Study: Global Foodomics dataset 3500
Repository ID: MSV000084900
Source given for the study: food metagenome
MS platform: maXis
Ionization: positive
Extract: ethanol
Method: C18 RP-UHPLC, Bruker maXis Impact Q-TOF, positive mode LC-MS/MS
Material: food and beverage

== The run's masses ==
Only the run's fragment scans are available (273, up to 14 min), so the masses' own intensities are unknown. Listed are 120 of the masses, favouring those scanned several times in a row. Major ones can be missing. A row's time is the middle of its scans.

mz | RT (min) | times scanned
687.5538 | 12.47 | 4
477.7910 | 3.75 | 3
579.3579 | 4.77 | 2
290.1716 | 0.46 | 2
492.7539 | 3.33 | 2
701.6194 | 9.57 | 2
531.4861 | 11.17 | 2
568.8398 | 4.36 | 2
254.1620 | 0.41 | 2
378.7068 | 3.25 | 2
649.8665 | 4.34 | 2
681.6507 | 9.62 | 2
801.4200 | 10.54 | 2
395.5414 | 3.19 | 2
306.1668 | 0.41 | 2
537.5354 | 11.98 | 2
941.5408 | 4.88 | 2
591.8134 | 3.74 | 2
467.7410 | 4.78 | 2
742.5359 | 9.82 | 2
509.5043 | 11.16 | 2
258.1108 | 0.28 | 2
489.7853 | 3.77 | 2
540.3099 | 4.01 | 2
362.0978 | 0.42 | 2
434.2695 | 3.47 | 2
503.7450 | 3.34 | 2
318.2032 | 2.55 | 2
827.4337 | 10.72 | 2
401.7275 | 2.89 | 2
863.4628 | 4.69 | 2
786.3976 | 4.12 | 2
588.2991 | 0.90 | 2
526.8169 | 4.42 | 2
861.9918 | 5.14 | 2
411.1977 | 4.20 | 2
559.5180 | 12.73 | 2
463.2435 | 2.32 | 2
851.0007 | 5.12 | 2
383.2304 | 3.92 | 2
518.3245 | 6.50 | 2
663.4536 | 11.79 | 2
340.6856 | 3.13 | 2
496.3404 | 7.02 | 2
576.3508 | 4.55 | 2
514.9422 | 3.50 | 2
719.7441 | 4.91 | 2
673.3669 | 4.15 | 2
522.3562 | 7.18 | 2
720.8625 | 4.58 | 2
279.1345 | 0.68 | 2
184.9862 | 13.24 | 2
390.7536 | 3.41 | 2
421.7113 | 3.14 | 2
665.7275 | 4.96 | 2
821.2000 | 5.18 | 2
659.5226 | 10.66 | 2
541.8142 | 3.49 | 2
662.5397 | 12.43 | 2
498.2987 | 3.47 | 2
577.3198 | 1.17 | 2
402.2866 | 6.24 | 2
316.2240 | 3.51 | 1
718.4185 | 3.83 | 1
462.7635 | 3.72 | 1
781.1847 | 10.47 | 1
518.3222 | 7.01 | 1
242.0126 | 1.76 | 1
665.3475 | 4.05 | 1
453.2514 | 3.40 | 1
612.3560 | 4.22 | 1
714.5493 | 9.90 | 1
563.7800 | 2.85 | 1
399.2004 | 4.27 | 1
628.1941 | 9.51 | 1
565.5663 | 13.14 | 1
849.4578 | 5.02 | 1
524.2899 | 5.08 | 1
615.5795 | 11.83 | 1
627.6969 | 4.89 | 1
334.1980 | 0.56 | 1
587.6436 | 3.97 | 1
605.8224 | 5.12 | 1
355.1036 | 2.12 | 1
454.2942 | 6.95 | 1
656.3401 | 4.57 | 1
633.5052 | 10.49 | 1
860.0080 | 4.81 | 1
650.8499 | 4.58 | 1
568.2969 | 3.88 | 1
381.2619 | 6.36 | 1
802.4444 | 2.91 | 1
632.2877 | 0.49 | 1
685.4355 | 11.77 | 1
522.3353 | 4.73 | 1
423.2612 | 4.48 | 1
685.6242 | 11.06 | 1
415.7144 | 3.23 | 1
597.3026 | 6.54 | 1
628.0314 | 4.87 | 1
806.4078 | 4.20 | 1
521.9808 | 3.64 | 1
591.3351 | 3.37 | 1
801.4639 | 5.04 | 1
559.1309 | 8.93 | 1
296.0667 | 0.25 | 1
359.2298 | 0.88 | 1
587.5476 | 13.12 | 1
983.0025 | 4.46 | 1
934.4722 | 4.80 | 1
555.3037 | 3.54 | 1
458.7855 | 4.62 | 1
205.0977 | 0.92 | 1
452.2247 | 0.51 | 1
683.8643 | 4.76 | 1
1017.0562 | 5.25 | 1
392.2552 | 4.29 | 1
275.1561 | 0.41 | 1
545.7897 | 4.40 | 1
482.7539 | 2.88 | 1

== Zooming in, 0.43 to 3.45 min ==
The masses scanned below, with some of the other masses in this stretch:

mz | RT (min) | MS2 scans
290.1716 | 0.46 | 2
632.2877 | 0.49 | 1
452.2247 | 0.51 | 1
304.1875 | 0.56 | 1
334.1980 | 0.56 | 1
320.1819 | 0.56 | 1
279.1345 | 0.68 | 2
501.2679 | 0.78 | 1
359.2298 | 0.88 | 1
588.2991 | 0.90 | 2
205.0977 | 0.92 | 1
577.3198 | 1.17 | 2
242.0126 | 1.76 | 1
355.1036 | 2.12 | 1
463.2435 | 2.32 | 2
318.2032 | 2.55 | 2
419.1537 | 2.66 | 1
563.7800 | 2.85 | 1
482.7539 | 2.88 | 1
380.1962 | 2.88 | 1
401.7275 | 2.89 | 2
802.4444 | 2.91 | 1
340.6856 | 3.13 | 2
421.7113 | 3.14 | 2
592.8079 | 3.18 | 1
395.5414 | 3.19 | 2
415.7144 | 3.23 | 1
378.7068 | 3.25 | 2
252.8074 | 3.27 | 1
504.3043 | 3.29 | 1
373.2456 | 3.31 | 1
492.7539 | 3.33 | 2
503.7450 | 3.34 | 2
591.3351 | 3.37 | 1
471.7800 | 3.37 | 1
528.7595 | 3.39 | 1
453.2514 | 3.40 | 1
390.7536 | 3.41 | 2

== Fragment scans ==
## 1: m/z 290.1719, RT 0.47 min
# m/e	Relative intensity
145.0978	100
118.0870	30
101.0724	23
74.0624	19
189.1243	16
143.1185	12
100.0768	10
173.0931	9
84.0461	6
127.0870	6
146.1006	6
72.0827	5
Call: [M+H]+ of C12H23N3O5; a weak lead is Thr-Ala-Val, CC(NC(=O)C(N)C(C)O)C(=O)NC(C(=O)O)C(C)C or something close to it. Estimated probability 0.53. Class: Carboxylic acids and derivatives.
Assigned peaks:
- 100.0768 C5H10NO+
- 101.0724 C4H9N2O+
- 118.0870 C5H12NO2+
- 127.0870 C6H11N2O+
- 143.1185 C7H15N2O+
- 145.0978 C6H13N2O2+
- 173.0931 C7H13N2O3+
- 189.1243 C8H17N2O3+

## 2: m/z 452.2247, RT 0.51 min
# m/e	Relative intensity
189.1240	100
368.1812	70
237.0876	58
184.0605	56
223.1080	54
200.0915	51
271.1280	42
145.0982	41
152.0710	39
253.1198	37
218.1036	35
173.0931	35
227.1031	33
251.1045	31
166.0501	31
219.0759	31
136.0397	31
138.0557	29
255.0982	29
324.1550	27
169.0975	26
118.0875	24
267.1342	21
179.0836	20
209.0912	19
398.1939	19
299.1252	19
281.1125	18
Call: Neutral losses: 3 H2O to 398.1939. Low-mass fragments fit 173.0931 C7H13N2O3+, 145.0982 C6H13N2O2+, 118.0875 C5H12NO2+. No confident formula. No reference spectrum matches.

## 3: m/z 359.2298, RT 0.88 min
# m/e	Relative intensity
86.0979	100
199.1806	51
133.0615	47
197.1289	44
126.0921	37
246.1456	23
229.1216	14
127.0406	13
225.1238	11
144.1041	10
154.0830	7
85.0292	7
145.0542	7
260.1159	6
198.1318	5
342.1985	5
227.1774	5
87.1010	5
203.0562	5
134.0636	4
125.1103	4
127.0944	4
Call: C16H31N4O5+; most likely C16H30N4O5 as [M+H]+. No structure assigned. Estimated probability 0.90.
Assigned peaks:
- 85.0292 C4H5O2+
- 86.0979 C5H12N+
- 126.0921 C7H12NO+
- 127.0406 C6H7O3+
- 133.0615 C4H9N2O3+
- 154.0830 C3H12N3O4+
- 197.1289 C10H17N2O2+
- 199.1806 C11H23N2O+
- 225.1238 C11H17N2O3+
- 227.1774 C12H23N2O2+
- 229.1216 C13H15N3O+•
- 246.1456 C10H20N3O4+
Chance of each structure for C16H30N4O5 [M+H]+:
- Ile-Leu-Asn, CCC(C)C(N)C(=O)NC(CC(C)C)C(=O)NC(CC(N)=O)C(=O)O, p=10%
- Leu-Leu-Asn, CC(C)CC(N)C(=O)NC(CC(C)C)C(=O)NC(CC(N)=O)C(=O)O, p=6%
- Leu-Ile-Asn, CCC(C)C(NC(=O)C(N)CC(C)C)C(=O)NC(CC(N)=O)C(=O)O, p=5%
- Ile-Ile-Asn, CCC(C)C(N)C(=O)NC(C(=O)NC(CC(N)=O)C(=O)O)C(C)CC, p=5%
- other, p=74%

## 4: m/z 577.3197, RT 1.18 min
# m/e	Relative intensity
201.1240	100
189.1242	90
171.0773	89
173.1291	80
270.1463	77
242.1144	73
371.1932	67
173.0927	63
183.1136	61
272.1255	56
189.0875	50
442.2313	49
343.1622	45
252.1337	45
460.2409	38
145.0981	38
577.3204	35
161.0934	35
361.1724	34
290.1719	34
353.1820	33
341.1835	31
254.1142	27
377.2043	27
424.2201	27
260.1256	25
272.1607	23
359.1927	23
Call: [M+H]+ of C24H44N6O10; probably CC(NC(=O)C(NC(=O)C(CO)NC(=O)C(NC(=O)C(N)C(C)C)C(C)O)C(C)O)C(=O)NC(C(=O)O)C(C)C or a near isomer. Estimated probability 0.71. Class: Carboxylic acids and derivatives.
Assigned peaks:
- 145.0981 C6H13N2O2+
- 161.0934 C6H13N2O3+
- 171.0773 C7H11N2O3+
- 173.0927 C7H13N2O3+
- 173.1291 C8H17N2O2+
- 183.1136 C9H15N2O2+
- 189.0875 C7H13N2O4+
- 189.1242 C8H17N2O3+
- 201.1240 C9H17N2O3+
- 242.1144 C10H16N3O4+
- 260.1256 C10H18N3O5+
- 270.1463 C12H20N3O4+
- 272.1255 C11H18N3O5+
- 290.1719 C12H24N3O5+
- 377.2043 C15H29N4O7+
- 424.2201 C18H34NO10+
- 442.2313 C19H32N5O7+
- 460.2409 C19H34N5O8+
- 577.3204 precursor

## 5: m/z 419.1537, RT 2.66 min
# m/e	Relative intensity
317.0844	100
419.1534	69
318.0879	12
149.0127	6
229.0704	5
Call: Ion formula probably C16H28NaO11+. This scan alone may not settle the call.

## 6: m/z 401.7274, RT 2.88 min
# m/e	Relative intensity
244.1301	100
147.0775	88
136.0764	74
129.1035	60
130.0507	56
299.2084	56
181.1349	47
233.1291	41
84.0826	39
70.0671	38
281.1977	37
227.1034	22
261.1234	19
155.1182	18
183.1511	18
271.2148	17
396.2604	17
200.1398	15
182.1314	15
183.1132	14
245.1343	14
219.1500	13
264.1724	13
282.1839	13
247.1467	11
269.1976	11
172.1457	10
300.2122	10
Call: Low-mass fragments fit 147.0775 C5H11N2O3+, 130.0507 C5H8NO3+, 129.1035 C6H13N2O+. No confident formula. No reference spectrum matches.

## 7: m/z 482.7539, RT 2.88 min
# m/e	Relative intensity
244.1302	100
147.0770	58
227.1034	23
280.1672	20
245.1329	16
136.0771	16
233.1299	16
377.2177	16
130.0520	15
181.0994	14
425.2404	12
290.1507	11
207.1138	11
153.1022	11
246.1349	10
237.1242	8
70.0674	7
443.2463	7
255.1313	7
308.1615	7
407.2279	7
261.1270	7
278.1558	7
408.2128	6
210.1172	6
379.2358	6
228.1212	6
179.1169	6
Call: Low-mass fragments fit 147.0770 C5H11N2O3+, 136.0771 C8H10NO+. No confident formula. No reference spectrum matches.

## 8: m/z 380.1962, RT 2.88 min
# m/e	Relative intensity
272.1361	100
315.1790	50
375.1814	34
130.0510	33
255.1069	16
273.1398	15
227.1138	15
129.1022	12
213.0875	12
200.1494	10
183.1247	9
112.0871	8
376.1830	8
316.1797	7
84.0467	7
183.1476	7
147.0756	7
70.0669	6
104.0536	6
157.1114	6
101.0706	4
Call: Low-mass fragments fit 130.0510 C5H8NO3+, 112.0871 C5H10N3+. No confident formula. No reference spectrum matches.

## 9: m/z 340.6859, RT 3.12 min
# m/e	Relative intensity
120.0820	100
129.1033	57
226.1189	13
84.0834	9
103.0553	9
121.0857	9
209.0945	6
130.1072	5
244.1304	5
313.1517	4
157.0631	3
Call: Low-mass fragments fit 120.0820 C8H10N+, 103.0553 C8H7+. No confident formula. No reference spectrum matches.

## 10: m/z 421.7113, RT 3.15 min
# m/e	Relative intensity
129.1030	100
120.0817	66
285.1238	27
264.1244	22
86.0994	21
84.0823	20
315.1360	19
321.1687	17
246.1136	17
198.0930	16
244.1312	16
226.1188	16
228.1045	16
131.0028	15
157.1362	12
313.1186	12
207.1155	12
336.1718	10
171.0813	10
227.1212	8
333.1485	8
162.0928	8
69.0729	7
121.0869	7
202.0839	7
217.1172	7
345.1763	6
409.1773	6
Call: Low-mass fragments fit 120.0817 C8H10N+, 84.0823 C5H10N+. No confident formula. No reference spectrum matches.

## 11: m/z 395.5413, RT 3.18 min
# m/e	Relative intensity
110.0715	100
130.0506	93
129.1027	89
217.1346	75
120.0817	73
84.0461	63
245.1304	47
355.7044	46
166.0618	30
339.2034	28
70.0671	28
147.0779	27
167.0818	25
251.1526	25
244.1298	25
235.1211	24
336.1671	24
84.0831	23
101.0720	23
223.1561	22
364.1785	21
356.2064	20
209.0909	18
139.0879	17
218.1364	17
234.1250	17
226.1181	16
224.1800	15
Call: Low-mass fragments fit 139.0879 C7H11N2O+, 130.0506 C5H8NO3+, 120.0817 C8H10N+, 110.0715 C5H8N3+, 101.0720 C4H9N2O+. No confident formula. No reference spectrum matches.

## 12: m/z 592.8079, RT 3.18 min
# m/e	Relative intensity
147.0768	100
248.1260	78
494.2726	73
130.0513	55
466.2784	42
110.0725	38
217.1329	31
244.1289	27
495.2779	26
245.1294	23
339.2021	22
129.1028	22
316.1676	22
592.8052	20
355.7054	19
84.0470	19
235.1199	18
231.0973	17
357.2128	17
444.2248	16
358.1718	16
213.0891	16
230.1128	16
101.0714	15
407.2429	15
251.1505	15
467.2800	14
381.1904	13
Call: Low-mass fragments fit 147.0768 C5H11N2O3+, 130.0513 C5H8NO3+, 101.0714 C4H9N2O+. No confident formula. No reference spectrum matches.

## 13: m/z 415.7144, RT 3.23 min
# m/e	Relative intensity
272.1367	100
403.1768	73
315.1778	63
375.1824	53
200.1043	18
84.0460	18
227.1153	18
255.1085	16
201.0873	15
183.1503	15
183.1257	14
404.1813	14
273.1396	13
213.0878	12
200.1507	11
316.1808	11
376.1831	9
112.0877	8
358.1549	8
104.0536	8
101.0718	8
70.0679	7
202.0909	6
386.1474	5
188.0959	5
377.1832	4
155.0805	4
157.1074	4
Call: Low-mass fragments fit 101.0718 C4H9N2O+, 84.0460 C4H6NO+. No confident formula. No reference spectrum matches.

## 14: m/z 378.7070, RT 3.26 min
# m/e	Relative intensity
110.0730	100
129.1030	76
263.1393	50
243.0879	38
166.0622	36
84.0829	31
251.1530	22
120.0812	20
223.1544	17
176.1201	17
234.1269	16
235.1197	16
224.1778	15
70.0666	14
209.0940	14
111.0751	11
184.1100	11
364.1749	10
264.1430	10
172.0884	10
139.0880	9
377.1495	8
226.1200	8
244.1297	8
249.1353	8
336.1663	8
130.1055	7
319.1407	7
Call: Low-mass fragments fit 139.0880 C7H11N2O+, 120.0812 C8H10N+, 70.0666 C4H8N+. No confident formula. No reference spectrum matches.

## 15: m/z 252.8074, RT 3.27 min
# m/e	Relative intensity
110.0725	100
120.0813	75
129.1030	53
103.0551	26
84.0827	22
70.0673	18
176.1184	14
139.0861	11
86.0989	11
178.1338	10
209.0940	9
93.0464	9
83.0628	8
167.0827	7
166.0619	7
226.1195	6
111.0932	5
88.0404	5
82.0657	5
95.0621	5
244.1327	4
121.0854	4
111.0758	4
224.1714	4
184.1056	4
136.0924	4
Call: No confident formula. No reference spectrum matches.

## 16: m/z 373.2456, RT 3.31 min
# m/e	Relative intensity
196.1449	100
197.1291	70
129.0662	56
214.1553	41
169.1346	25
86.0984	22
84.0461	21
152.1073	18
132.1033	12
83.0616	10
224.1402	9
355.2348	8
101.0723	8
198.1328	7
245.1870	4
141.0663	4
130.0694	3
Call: C17H33N4O5+; most likely C17H32N4O5 as [M+H]+. No structure assigned. Estimated probability 0.99. Class: Carboxylic acids and derivatives.
Assigned peaks:
- 83.0616 C4H7N2+
- 101.0723 C4H9N2O+
- 129.0662 C5H9N2O2+
- 132.1033 C6H14NO2+
- 141.0663 C6H9N2O2+
- 152.1073 C9H14NO+
- 169.1346 C9H17N2O+
- 196.1449 C10H18N3O+
- 197.1291 C10H17N2O2+
- 214.1553 C10H20N3O2+
- 224.1402 C11H18N3O2+
- 245.1870 C12H25N2O3+
- 355.2348 C17H31N4O4+ (H2O lost)
Chance of each structure for C17H32N4O5 [M+H]+:
- Gln-Ile-Leu, CCC(C)C(NC(=O)C(N)CCC(N)=O)C(=O)NC(CC(C)C)C(=O)O, p=13%
- Gln-Leu-Leu, CC(C)CC(NC(=O)C(CC(C)C)NC(=O)C(N)CCC(N)=O)C(=O)O, p=12%
- Gln-Leu-Ile, CCC(C)C(NC(=O)C(CC(C)C)NC(=O)C(N)CCC(N)=O)C(=O)O, p=8%
- Gln-Ile-Ile, CCC(C)C(NC(=O)C(NC(=O)C(N)CCC(N)=O)C(C)CC)C(=O)O, p=6%
- other, p=61%

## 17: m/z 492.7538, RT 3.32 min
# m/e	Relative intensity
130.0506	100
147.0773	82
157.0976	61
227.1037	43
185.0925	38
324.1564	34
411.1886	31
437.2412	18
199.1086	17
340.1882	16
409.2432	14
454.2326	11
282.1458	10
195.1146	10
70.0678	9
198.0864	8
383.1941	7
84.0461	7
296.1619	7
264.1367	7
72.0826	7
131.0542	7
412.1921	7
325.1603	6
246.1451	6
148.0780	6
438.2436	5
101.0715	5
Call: Low-mass fragments fit 147.0773 C5H11N2O3+, 130.0506 C5H8NO3+. No confident formula. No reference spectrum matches.

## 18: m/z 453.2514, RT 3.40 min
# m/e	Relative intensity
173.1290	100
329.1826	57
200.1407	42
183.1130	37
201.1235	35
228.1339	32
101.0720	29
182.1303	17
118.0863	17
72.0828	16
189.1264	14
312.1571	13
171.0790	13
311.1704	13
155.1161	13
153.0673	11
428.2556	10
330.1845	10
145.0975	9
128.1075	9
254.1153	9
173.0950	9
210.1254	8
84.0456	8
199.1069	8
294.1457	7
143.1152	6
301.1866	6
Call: Low-mass fragments fit 145.0975 C6H13N2O2+, 118.0863 C5H12NO2+, 101.0720 C4H9N2O+, 84.0456 C4H6NO+. No confident formula. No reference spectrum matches.

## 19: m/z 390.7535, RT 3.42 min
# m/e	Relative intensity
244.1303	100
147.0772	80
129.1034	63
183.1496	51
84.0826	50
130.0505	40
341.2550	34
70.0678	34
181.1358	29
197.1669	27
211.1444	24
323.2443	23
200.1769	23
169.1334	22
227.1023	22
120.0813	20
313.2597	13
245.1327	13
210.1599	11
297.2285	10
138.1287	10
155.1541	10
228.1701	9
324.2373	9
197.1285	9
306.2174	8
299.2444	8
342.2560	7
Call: Low-mass fragments fit 147.0772 C5H11N2O3+, 138.1287 C9H16N+, 130.0505 C5H8NO3+, 129.1034 C6H13N2O+, 120.0813 C8H10N+. No confident formula. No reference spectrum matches.

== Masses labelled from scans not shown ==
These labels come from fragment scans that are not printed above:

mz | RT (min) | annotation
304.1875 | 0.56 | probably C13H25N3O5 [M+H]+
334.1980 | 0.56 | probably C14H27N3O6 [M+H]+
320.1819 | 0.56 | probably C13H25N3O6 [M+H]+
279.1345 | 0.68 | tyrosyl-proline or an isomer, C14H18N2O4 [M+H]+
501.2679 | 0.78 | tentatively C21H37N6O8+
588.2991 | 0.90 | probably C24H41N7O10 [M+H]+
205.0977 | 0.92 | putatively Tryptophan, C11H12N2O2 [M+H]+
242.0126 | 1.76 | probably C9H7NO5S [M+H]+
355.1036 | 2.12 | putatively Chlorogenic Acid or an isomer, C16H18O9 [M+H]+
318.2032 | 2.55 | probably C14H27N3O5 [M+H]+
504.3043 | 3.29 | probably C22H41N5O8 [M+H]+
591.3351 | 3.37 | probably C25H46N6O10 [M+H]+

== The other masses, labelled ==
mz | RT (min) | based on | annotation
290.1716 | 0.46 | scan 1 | tentatively Thr-Ala-Val or an isomer, C12H23N3O5 [M+H]+
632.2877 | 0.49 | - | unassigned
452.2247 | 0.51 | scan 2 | unassigned
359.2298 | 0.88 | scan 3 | probably C16H30N4O5 [M+H]+
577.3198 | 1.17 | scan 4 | likely CC(NC(=O)C(NC(=O)C(CO)NC(=O)C(NC(=O)C(N)C(C)C)C(C)O)C(C)O)C(=O)NC(C(=O)O)C(C)C or an isomer, C24H44N6O10 [M+H]+
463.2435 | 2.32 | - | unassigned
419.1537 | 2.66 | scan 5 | tentatively C16H28NaO11+
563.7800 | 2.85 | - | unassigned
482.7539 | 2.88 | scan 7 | unassigned
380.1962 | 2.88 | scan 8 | unassigned
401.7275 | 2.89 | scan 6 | unassigned
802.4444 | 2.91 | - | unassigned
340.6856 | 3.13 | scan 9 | unassigned
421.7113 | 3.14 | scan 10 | unassigned
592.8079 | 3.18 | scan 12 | unassigned
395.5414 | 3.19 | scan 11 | unassigned
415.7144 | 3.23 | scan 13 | unassigned
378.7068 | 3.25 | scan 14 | unassigned
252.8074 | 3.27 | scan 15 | unassigned
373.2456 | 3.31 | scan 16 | probably C17H32N4O5 [M+H]+
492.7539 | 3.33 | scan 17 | unassigned
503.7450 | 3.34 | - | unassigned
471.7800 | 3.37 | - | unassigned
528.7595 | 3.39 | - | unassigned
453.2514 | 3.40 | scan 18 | unassigned
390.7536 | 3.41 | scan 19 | unassigned